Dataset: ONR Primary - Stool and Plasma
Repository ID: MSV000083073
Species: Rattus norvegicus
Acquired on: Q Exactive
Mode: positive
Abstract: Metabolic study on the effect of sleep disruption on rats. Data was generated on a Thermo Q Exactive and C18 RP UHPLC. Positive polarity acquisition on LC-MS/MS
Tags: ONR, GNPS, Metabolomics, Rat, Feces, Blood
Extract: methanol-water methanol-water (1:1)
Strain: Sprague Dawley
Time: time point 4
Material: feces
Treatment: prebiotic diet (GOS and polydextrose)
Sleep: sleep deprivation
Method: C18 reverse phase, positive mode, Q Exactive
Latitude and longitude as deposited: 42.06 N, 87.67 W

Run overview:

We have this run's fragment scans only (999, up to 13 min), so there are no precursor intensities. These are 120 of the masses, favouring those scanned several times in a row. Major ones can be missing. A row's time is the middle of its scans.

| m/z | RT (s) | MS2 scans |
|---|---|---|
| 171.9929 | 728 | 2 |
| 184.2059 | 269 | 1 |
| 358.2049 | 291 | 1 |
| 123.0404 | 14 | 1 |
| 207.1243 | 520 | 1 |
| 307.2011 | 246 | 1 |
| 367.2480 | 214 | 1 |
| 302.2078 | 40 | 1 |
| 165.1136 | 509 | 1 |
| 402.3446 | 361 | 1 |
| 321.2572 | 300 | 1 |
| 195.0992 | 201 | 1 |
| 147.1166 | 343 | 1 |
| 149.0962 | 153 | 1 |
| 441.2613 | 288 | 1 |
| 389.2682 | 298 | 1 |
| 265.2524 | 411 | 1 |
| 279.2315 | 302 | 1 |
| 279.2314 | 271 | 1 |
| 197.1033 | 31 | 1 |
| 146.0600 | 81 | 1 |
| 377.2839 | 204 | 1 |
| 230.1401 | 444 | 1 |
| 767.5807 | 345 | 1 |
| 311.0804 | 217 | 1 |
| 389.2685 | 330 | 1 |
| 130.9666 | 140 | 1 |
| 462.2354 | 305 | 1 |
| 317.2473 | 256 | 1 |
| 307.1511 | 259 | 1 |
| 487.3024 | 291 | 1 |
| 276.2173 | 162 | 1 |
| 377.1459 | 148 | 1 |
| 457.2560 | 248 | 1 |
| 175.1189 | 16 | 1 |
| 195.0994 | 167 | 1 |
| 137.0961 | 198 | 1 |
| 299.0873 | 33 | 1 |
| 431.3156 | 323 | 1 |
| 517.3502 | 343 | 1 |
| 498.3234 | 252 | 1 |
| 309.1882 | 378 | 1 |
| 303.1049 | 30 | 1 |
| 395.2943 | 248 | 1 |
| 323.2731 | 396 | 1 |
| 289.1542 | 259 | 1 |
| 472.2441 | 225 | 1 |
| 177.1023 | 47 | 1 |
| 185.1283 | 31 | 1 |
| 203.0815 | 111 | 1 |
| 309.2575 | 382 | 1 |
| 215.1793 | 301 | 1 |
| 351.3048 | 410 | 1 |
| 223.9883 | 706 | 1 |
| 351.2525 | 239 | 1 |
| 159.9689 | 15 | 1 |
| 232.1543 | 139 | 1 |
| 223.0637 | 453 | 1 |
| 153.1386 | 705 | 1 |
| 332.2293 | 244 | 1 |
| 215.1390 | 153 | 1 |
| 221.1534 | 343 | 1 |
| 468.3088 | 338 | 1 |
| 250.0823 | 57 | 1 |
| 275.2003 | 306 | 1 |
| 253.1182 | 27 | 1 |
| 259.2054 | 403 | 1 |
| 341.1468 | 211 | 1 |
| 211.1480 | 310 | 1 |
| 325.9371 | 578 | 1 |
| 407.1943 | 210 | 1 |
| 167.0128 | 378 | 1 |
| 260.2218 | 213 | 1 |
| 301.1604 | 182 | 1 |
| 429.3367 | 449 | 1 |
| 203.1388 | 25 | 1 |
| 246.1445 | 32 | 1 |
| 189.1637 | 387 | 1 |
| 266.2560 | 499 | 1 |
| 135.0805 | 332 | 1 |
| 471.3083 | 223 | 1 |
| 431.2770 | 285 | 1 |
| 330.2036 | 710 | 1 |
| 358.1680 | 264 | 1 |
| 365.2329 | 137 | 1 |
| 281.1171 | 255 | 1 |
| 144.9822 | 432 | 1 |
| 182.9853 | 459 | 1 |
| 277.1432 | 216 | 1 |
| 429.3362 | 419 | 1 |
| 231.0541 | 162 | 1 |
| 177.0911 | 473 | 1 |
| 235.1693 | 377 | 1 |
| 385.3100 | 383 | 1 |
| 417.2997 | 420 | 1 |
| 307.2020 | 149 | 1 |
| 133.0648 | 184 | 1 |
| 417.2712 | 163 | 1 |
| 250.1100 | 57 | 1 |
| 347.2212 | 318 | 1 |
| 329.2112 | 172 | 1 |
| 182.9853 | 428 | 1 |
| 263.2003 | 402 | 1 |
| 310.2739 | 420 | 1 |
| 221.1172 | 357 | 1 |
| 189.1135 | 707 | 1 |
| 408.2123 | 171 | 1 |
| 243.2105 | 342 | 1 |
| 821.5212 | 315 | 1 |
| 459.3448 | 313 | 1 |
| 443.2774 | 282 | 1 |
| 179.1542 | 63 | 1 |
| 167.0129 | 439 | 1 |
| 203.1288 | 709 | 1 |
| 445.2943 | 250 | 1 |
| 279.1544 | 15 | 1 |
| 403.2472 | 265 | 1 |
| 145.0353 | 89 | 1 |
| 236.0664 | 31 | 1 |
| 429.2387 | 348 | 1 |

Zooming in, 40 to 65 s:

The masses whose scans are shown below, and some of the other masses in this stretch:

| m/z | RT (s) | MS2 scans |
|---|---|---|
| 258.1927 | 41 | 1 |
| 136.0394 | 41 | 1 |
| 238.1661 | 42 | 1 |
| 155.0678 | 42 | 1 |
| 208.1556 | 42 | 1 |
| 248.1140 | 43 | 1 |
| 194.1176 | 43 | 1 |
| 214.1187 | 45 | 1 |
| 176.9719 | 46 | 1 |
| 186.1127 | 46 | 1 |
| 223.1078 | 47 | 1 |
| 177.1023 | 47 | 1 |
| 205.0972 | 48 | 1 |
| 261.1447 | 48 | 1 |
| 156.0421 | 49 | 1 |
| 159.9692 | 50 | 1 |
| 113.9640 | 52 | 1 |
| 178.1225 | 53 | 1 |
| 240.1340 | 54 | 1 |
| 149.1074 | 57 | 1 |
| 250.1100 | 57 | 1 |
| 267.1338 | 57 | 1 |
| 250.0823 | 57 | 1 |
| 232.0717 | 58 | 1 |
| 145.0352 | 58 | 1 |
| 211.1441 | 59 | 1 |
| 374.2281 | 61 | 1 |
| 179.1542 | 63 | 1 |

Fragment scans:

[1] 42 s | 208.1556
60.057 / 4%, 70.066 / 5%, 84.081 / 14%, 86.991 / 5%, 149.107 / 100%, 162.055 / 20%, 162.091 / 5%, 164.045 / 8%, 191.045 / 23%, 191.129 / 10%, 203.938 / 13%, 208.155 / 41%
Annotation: Likely formula C10H17N5 ([M+H]+, ion C10H18N5+).
Annotated peaks: 70.066: C4H8N+ (loss of C6H10N4) | 84.081: C5H10N+ (loss of C5H8N4) | 149.107: C9H13N2+ (loss of CH5N3) | 191.129: C10H15N4+ (loss of NH3) | 208.155: C10H18N5+ precursor
Ranked candidates for C10H17N5 [M+H]+: 2-[4-(pyridin-2-ylamino)butyl]guanidine, NC(N)=NCCCCNc1ccccn1, p=16% | Cc1cc(N)nc(CCCN=C(N)N)c1 (in silico), p=3% | something else, p=81%

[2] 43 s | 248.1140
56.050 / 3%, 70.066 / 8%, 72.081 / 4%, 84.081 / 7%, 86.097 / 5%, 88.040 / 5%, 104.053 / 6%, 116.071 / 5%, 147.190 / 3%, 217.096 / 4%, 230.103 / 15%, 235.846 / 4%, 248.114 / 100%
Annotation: Neutral losses: H2O to 230.103, C6H8O6 to 72.081. Fragments with one fitting formula: 116.071 C5H10NO2+, 88.040 C3H6NO2+, 86.097 C5H12N+, 84.081 C5H10N+, 72.081 C4H10N+, 70.066 C4H8N+. Commonly read as 86.097 (leucine or isoleucine immonium), 84.081 (lysine or pipecolate immonium), 70.066 (proline immonium), though other structures fit.

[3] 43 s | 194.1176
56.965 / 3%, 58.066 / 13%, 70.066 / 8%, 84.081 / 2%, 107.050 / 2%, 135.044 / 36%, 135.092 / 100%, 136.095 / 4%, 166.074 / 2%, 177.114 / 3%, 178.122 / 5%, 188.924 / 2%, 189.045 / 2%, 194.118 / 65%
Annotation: Tentative composition C11H16NO2+.

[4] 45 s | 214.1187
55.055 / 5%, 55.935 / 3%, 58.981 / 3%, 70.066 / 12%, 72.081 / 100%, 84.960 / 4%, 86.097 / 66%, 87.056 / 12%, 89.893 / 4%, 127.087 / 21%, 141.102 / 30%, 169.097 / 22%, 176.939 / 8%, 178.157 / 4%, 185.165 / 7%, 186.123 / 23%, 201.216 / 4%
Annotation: The ion is C9H16N3O3+. Class: Carboxylic acids and derivatives.
Annotated peaks: 55.055: C4H7+ (loss of C5H9N3O3) | 70.066: C4H8N+ (loss of C5H8N2O3) | 72.081: C4H10N+ (loss of C5H6N2O3) | 86.097: C5H12N+ (loss of C4H4N2O3) | 87.056: C3H7N2O+ (loss of C6H9NO2) | 127.087: C6H11N2O+ (loss of C3H5NO2) | 141.102: C7H13N2O+ (loss of C2H3NO2) | 169.097: C8H13N2O2+ (loss of CH3NO) | 186.123: C8H16N3O2+ (loss of CO)
Ranked candidates: Asn-Val, CC(C)C(NC(=O)C(N)CC(N)=O)C(=O)O as [M+H-H2O]+, p=14% | 2-[(2S,5S)-3,6-dioxo-5-propan-2-ylpiperazin-2-yl]acetamide, CC(C)C1NC(=O)C(CC(N)=O)NC1=O as [M+H]+ (in silico), p=7% | something else, p=79%

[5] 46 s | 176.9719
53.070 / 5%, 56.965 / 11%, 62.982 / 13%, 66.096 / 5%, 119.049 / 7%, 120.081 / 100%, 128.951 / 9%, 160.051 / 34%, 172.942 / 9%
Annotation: Reads as inorganic or metal-containing ion. This scan alone may not settle the call.

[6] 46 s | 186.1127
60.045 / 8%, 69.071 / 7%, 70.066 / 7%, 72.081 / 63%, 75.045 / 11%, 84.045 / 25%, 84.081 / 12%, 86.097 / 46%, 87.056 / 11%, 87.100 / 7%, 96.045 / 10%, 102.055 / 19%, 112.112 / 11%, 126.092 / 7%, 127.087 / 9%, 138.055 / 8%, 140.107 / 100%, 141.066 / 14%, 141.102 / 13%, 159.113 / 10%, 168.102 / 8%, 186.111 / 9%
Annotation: The ion is C9H16NO3+.
Annotated peaks: 60.045: C2H6NO+ (loss of C7H10O2) | 69.071: C5H9+ (loss of C4H7NO3) | 70.066: C4H8N+ (loss of C5H8O3) | 72.081: C4H10N+ (loss of C5H6O3) | 75.045: C3H7O2+ (loss of C6H9NO) | 84.045: C4H6NO+ (loss of C5H10O2) | 84.081: C5H10N+ (loss of C4H6O3) | 86.097: C5H12N+ (loss of C4H4O3) | 96.045: C5H6NO+ (loss of C4H10O2) | 102.055: C4H8NO2+ (loss of C5H8O) | 112.112: C7H14N+ (loss of C2H2O3) | 126.092: C7H12NO+ (loss of C2H4O2) | 138.055: C7H8NO2+ | 140.107: C8H14NO+ (loss of CH2O2) | 168.102: C9H14NO2+ (loss of H2O) | 186.111: C9H16NO3+ precursor

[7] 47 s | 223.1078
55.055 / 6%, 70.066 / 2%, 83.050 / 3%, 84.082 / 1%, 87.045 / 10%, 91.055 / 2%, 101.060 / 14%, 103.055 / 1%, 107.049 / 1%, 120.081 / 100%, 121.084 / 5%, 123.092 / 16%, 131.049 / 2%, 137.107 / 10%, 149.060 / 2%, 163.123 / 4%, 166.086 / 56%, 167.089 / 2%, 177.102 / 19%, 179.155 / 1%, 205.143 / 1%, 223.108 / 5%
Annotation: Formula C11H14N2O3, ion [M+H]+. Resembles Glycyl-L-phenylalanine (NCC(=O)NC(Cc1ccccc1)C(=O)O) but not peak for peak; possibly an isomer. Compound class: Organic acids and derivatives / Carboxylic acids and derivatives.
Annotated peaks: 103.055: C8H7+ (loss of C3H8N2O3) | 120.081: C8H10N+ (loss of C3H5NO3) | 131.049: C9H7O+ (loss of C2H8N2O2) | 149.060: C9H9O2+ (loss of C2H6N2O) | 166.086: C9H12NO2+ (loss of C2H3NO) | 177.102: C10H13N2O+ (loss of CH2O2) | 223.108: C11H15N2O3+ precursor

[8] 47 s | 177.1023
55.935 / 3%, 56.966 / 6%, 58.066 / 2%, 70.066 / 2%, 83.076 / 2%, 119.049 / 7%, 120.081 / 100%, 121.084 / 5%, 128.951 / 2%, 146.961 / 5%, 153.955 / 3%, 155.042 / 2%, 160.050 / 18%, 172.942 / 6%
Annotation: The ion is C10H13N2O+. This scan alone may not settle the call.
Annotated peaks: 119.049: C8H7O+ (loss of C2H6N2) | 120.081: C8H10N+ (loss of C2H3NO)
Ranked candidates for C10H12N2O [M+H]+: 2-amino-1-(2,3-dihydroindol-1-yl)ethanone, NCC(=O)N1CCc2ccccc21, p=10% | something else, p=90%

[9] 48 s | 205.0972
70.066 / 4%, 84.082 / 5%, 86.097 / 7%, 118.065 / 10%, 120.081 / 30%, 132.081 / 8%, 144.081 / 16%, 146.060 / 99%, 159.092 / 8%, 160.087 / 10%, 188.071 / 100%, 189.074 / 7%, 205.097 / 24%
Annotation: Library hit: Tryptophan; C11H12N2O2; [M+H]+; NC(Cc1c[nH]c2ccccc12)C(=O)O. The isomer O=C(O)CNCc1c[nH]c2ccccc12 fits about as well. Belongs to Indoles and derivatives.
Annotated peaks: 118.065: C8H8N+ (loss of C3H5NO2) | 132.081: C9H10N+ (loss of C2H3NO2) | 144.081: C10H10N+ (loss of CH3NO2) | 146.060: C9H8NO+ (loss of C2H5NO) | 159.092: C10H11N2+ (loss of CH2O2) | 188.071: C11H10NO2+ (loss of NH3) | 205.097: C11H13N2O2+ precursor

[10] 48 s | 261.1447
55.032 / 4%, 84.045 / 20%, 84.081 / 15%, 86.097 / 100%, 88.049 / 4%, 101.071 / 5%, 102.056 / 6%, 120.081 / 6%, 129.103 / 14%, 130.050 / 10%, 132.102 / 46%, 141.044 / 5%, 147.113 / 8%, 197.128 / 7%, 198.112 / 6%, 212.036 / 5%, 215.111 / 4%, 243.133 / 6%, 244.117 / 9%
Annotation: Tentative: gamma-Glutamylleucine (C11H20N2O5, [M+H]+), CC(C)CC(NC(=O)CCC(N)C(=O)O)C(=O)O, or a close isomer. Belongs to Carboxylic acids and derivatives.
Annotated peaks: 84.045: C4H6NO+ (loss of C7H15NO4) | 86.097: C5H12N+ (loss of C6H9NO5) | 102.056: C4H8NO2+ (loss of C7H13NO3) | 130.050: C5H8NO3+ (loss of C6H13NO2) | 132.102: C6H14NO2+ (loss of C5H7NO3) | 198.112: C10H16NO3+ (loss of CH5NO2)

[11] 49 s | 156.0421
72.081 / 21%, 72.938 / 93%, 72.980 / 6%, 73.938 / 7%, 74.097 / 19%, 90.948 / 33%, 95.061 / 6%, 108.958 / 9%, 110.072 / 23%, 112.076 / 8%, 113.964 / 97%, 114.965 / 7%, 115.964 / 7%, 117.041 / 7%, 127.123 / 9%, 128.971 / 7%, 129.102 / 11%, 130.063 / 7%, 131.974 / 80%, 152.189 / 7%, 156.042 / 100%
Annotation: Fragments with one fitting formula: 72.081 C4H10N+.

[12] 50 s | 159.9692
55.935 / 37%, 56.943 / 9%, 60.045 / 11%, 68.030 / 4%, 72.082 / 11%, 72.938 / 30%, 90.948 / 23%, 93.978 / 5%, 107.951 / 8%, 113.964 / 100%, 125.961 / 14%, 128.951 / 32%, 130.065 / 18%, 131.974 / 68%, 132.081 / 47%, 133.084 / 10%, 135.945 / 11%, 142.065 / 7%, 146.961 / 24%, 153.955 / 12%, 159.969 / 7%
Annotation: Reads as inorganic or metal-containing ion.

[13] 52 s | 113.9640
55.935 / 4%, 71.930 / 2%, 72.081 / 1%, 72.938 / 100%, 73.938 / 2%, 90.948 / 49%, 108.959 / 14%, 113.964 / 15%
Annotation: Likely iron adduct ion: FeC2H4NO+.

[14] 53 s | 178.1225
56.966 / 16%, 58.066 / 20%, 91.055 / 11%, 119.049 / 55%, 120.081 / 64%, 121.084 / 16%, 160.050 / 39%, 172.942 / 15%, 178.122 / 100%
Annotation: The ion is C11H16NO+.
Annotated peaks: 58.066: C3H8N+ (loss of C8H8O) | 91.055: C7H7+ (loss of C4H9NO) | 119.049: C8H7O+ (loss of C3H9N) | 120.081: C8H10N+ (loss of C3H6O) | 178.122: C11H16NO+ precursor
Ranked candidates for C11H16NO [M]+: (2-formylphenyl)methyl-trimethylazanium, C[N+](C)(C)Cc1ccccc1C=O, p=38% | trimethyl(phenacyl)azanium, C[N+](C)(C)CC(=O)c1ccccc1, p=17% | (3-formylphenyl)methyl-trimethylazanium, C[N+](C)(C)Cc1cccc(C=O)c1, p=5% | (4-formylphenyl)methyl-trimethylazanium, C[N+](C)(C)Cc1ccc(C=O)cc1, p=5% | trimethyl-(4-methylbenzoyl)azanium, Cc1ccc(C(=O)[N+](C)(C)C)cc1, p=4% | something else, p=31%

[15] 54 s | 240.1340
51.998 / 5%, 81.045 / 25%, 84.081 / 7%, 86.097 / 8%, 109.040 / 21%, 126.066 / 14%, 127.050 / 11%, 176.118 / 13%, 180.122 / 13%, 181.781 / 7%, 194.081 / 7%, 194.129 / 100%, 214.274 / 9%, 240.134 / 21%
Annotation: Likely formula C11H17N3O3 ([M+H]+, ion C11H18N3O3+). Class: Carboxylic acids and derivatives.
Annotated peaks: 81.045: C4H5N2+ (loss of C7H13NO3) | 84.081: C5H10N+ (loss of C6H8N2O3) | 86.097: C5H12N+ (loss of C6H6N2O3) | 109.040: C5H5N2O+ (loss of C6H13NO2) | 126.066: C5H8N3O+ (loss of C6H10O2) | 127.050: C5H7N2O2+ (loss of C6H11NO) | 176.118: C10H14N3+ (loss of CH2O2 + H2O) | 194.081: C10H12NO3+ (loss of CH6N2) | 194.129: C10H16N3O+ (loss of CH2O2) | 240.134: C11H18N3O3+ precursor
Ranked candidates for C11H17N3O3 [M+H]+: CCC(C)C(NC(=O)Cc1cnc[nH]1)C(=O)O (in silico), p=22% | something else, p=78%

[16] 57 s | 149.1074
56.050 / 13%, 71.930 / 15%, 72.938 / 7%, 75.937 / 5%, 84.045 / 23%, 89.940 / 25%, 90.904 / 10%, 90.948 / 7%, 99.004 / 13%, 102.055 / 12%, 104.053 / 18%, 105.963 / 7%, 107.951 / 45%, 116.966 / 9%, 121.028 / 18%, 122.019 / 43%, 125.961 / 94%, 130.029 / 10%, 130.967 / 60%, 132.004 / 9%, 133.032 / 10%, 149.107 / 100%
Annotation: Tentative composition C9H13N2+. This ion alone may not settle the call. Much of the strong signal is not assigned to this ion.

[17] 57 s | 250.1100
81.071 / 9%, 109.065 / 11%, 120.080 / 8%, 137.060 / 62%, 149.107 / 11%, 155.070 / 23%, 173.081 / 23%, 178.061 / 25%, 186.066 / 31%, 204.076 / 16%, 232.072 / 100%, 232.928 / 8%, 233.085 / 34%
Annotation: Likely formula C10H16O4S ([M+NH4]+, ion C10H20NO4S+).

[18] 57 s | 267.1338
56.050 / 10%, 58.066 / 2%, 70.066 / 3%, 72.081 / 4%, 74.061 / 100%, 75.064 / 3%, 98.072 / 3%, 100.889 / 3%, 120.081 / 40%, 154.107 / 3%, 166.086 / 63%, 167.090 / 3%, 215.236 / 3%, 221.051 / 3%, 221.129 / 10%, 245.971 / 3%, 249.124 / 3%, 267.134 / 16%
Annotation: H-Thr-Phe-OH, C13H18N2O4, [M+H]+, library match (level 2). SMILES CC(O)C(N)C(=O)NC(Cc1ccccc1)C(=O)O.
Annotated peaks: 56.050: C3H6N+ | 58.066: C3H8N+ | 70.066: C4H8N+ (loss of C9H11NO4) | 72.081: C4H10N+ (loss of C9H9NO4) | 74.061: C3H8NO+ (loss of C10H11NO3) | 120.081: C8H10N+ phenylalanine immonium | 166.086: C9H12NO2+ (loss of C4H7NO2) | 221.129: C12H17N2O2+ (loss of CH2O2) | 249.124: C13H17N2O3+ (loss of H2O) | 267.134: C13H19N2O4+ precursor

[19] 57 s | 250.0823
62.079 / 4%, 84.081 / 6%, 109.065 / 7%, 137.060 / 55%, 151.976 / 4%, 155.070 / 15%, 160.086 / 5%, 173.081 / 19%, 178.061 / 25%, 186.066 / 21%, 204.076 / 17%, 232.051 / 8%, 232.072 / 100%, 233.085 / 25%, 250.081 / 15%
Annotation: The ion is C11H12N3O4+.
Annotated peaks: 109.065: C7H9O+ (loss of C4H3N3O3) | 137.060: C8H9O2+ (loss of C3H3N3O2) | 155.070: C8H11O3+ (loss of C3HN3O) | 178.061: C8H8N3O2+ (loss of C3H4O2) | 186.066: C10H8N3O+ (loss of CH2O2 + H2O) | 204.076: C10H10N3O2+ (loss of CH2O2) | 232.072: C11H10N3O3+ (loss of H2O) | 250.081: C11H12N3O4+ precursor

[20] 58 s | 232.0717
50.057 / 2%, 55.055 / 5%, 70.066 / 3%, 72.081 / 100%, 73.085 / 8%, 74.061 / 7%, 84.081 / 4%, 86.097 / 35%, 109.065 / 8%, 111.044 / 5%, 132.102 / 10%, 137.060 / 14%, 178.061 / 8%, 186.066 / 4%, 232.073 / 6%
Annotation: The ion is C11H10N3O3+. This ion alone may not settle the call.

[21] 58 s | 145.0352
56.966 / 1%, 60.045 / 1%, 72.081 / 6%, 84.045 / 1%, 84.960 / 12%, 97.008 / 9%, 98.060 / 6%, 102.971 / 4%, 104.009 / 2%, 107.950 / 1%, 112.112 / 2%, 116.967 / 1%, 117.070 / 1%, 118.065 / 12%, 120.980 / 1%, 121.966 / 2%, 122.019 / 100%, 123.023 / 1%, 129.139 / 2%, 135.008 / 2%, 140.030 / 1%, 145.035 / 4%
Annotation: No confident match or formula.

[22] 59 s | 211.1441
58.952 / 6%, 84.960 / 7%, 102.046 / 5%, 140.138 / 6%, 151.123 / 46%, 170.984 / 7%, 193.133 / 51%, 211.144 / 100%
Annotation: Likely formula C11H18N2O2 ([M+H]+, ion C11H19N2O2+).
Annotated peaks: 102.046: C8H6+• | 151.123: C9H15N2+ (loss of C2H4O2) | 193.133: C11H17N2O+ (loss of H2O) | 211.144: C11H19N2O2+ precursor

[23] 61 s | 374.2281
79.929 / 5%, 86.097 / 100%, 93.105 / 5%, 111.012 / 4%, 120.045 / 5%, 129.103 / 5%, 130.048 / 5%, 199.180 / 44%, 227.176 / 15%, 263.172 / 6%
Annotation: Tentatively Ile-Ile-Glu, CCC(C)C(N)C(=O)NC(C(=O)NC(CCC(=O)O)C(=O)O)C(C)CC or a related isomer (C17H31N3O6, [M+H]+).
Annotated peaks: 86.097: C5H12N+ | 120.045: C7H6NO+ | 129.103: C6H13N2O+ | 199.180: C11H23N2O+ (loss of C6H9NO5) | 227.176: C12H23N2O2+ (loss of C5H9NO4)
Ranked candidates for C17H31N3O6 [M+H]+: Ile-Ile-Glu, CCC(C)C(N)C(=O)NC(C(=O)NC(CCC(=O)O)C(=O)O)C(C)CC, p=16% | Leu-Leu-Glu, CC(C)CC(N)C(=O)NC(CC(C)C)C(=O)NC(CCC(=O)O)C(=O)O, p=10% | Ile-Leu-Glu, CCC(C)C(N)C(=O)NC(CC(C)C)C(=O)NC(CCC(=O)O)C(=O)O, p=7% | Leu-Ile-Glu, CCC(C)C(NC(=O)C(N)CC(C)C)C(=O)NC(CCC(=O)O)C(=O)O, p=5% | something else, p=62%

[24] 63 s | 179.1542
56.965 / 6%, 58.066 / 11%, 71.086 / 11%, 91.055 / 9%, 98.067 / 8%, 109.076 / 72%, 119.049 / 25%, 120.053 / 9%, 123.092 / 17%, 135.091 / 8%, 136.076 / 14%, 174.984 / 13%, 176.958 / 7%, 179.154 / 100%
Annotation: The ion is C11H19N2+.
Annotated peaks: 58.066: C3H8N+ (loss of C8H11N) | 71.086: C5H11+ (loss of C6H8N2) | 91.055: C7H7+ (loss of C4H12N2) | 109.076: C6H9N2+ (loss of C5H10) | 123.092: C7H11N2+ (loss of C4H8) | 135.091: C8H11N2+ (loss of C3H8) | 179.154: C11H19N2+ precursor
Ranked candidates for C11H18N2 [M+H]+: 4-N-pentan-2-ylbenzene-1,4-diamine, CCCC(C)Nc1ccc(N)cc1, p=9% | 2-N-pentan-2-ylbenzene-1,2-diamine, CCCC(C)Nc1ccccc1N, p=4% | something else, p=87%

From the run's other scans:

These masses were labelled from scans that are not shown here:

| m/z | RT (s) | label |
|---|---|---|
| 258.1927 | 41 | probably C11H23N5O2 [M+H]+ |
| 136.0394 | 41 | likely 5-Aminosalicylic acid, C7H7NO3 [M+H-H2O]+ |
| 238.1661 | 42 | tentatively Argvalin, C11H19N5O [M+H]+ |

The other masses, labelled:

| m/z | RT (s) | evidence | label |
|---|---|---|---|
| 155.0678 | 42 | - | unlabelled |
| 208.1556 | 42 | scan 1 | probably C10H17N5 [M+H]+ |
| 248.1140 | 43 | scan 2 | unlabelled |
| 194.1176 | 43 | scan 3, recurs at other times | tentatively C11H16NO2+ (perhaps background, or a peak's tail) |
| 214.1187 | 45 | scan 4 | C9H16N3O3+ |
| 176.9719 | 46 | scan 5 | probably an inorganic or metal-containing ion |
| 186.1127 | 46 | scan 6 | C9H16NO3+ |
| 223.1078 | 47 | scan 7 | tentatively Glycyl-L-phenylalanine or an isomer, C11H14N2O3 [M+H]+ |
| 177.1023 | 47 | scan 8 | probably C10H13N2O+ |
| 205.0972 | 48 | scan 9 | putatively Tryptophan or an isomer, C11H12N2O2 [M+H]+ |
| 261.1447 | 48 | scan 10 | tentatively gamma-Glutamylleucine or an isomer, C11H20N2O5 [M+H]+ |
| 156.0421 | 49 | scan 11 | unlabelled |
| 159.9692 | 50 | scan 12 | probably an inorganic or metal-containing ion |
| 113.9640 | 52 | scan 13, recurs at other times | probably an iron adduct ion (perhaps background, or a peak's tail) |
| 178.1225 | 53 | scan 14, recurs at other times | C11H16NO+ (perhaps background, or a peak's tail) |
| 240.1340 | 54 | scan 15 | probably C11H17N3O3 [M+H]+ |
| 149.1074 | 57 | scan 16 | tentatively C9H13N2+ (the spectrum may be mixed) |
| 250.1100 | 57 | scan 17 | probably C10H16O4S [M+NH4]+ |
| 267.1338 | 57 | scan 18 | putatively H-Thr-Phe-OH, C13H18N2O4 [M+H]+ |
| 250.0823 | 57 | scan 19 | C11H12N3O4+ |
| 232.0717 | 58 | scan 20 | probably C11H10N3O3+ |
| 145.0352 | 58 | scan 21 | unlabelled |
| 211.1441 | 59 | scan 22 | probably C11H18N2O2 [M+H]+ |
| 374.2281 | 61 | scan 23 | tentatively Ile-Ile-Glu or an isomer, C17H31N3O6 [M+H]+ |
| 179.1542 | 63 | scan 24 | C11H19N2+ |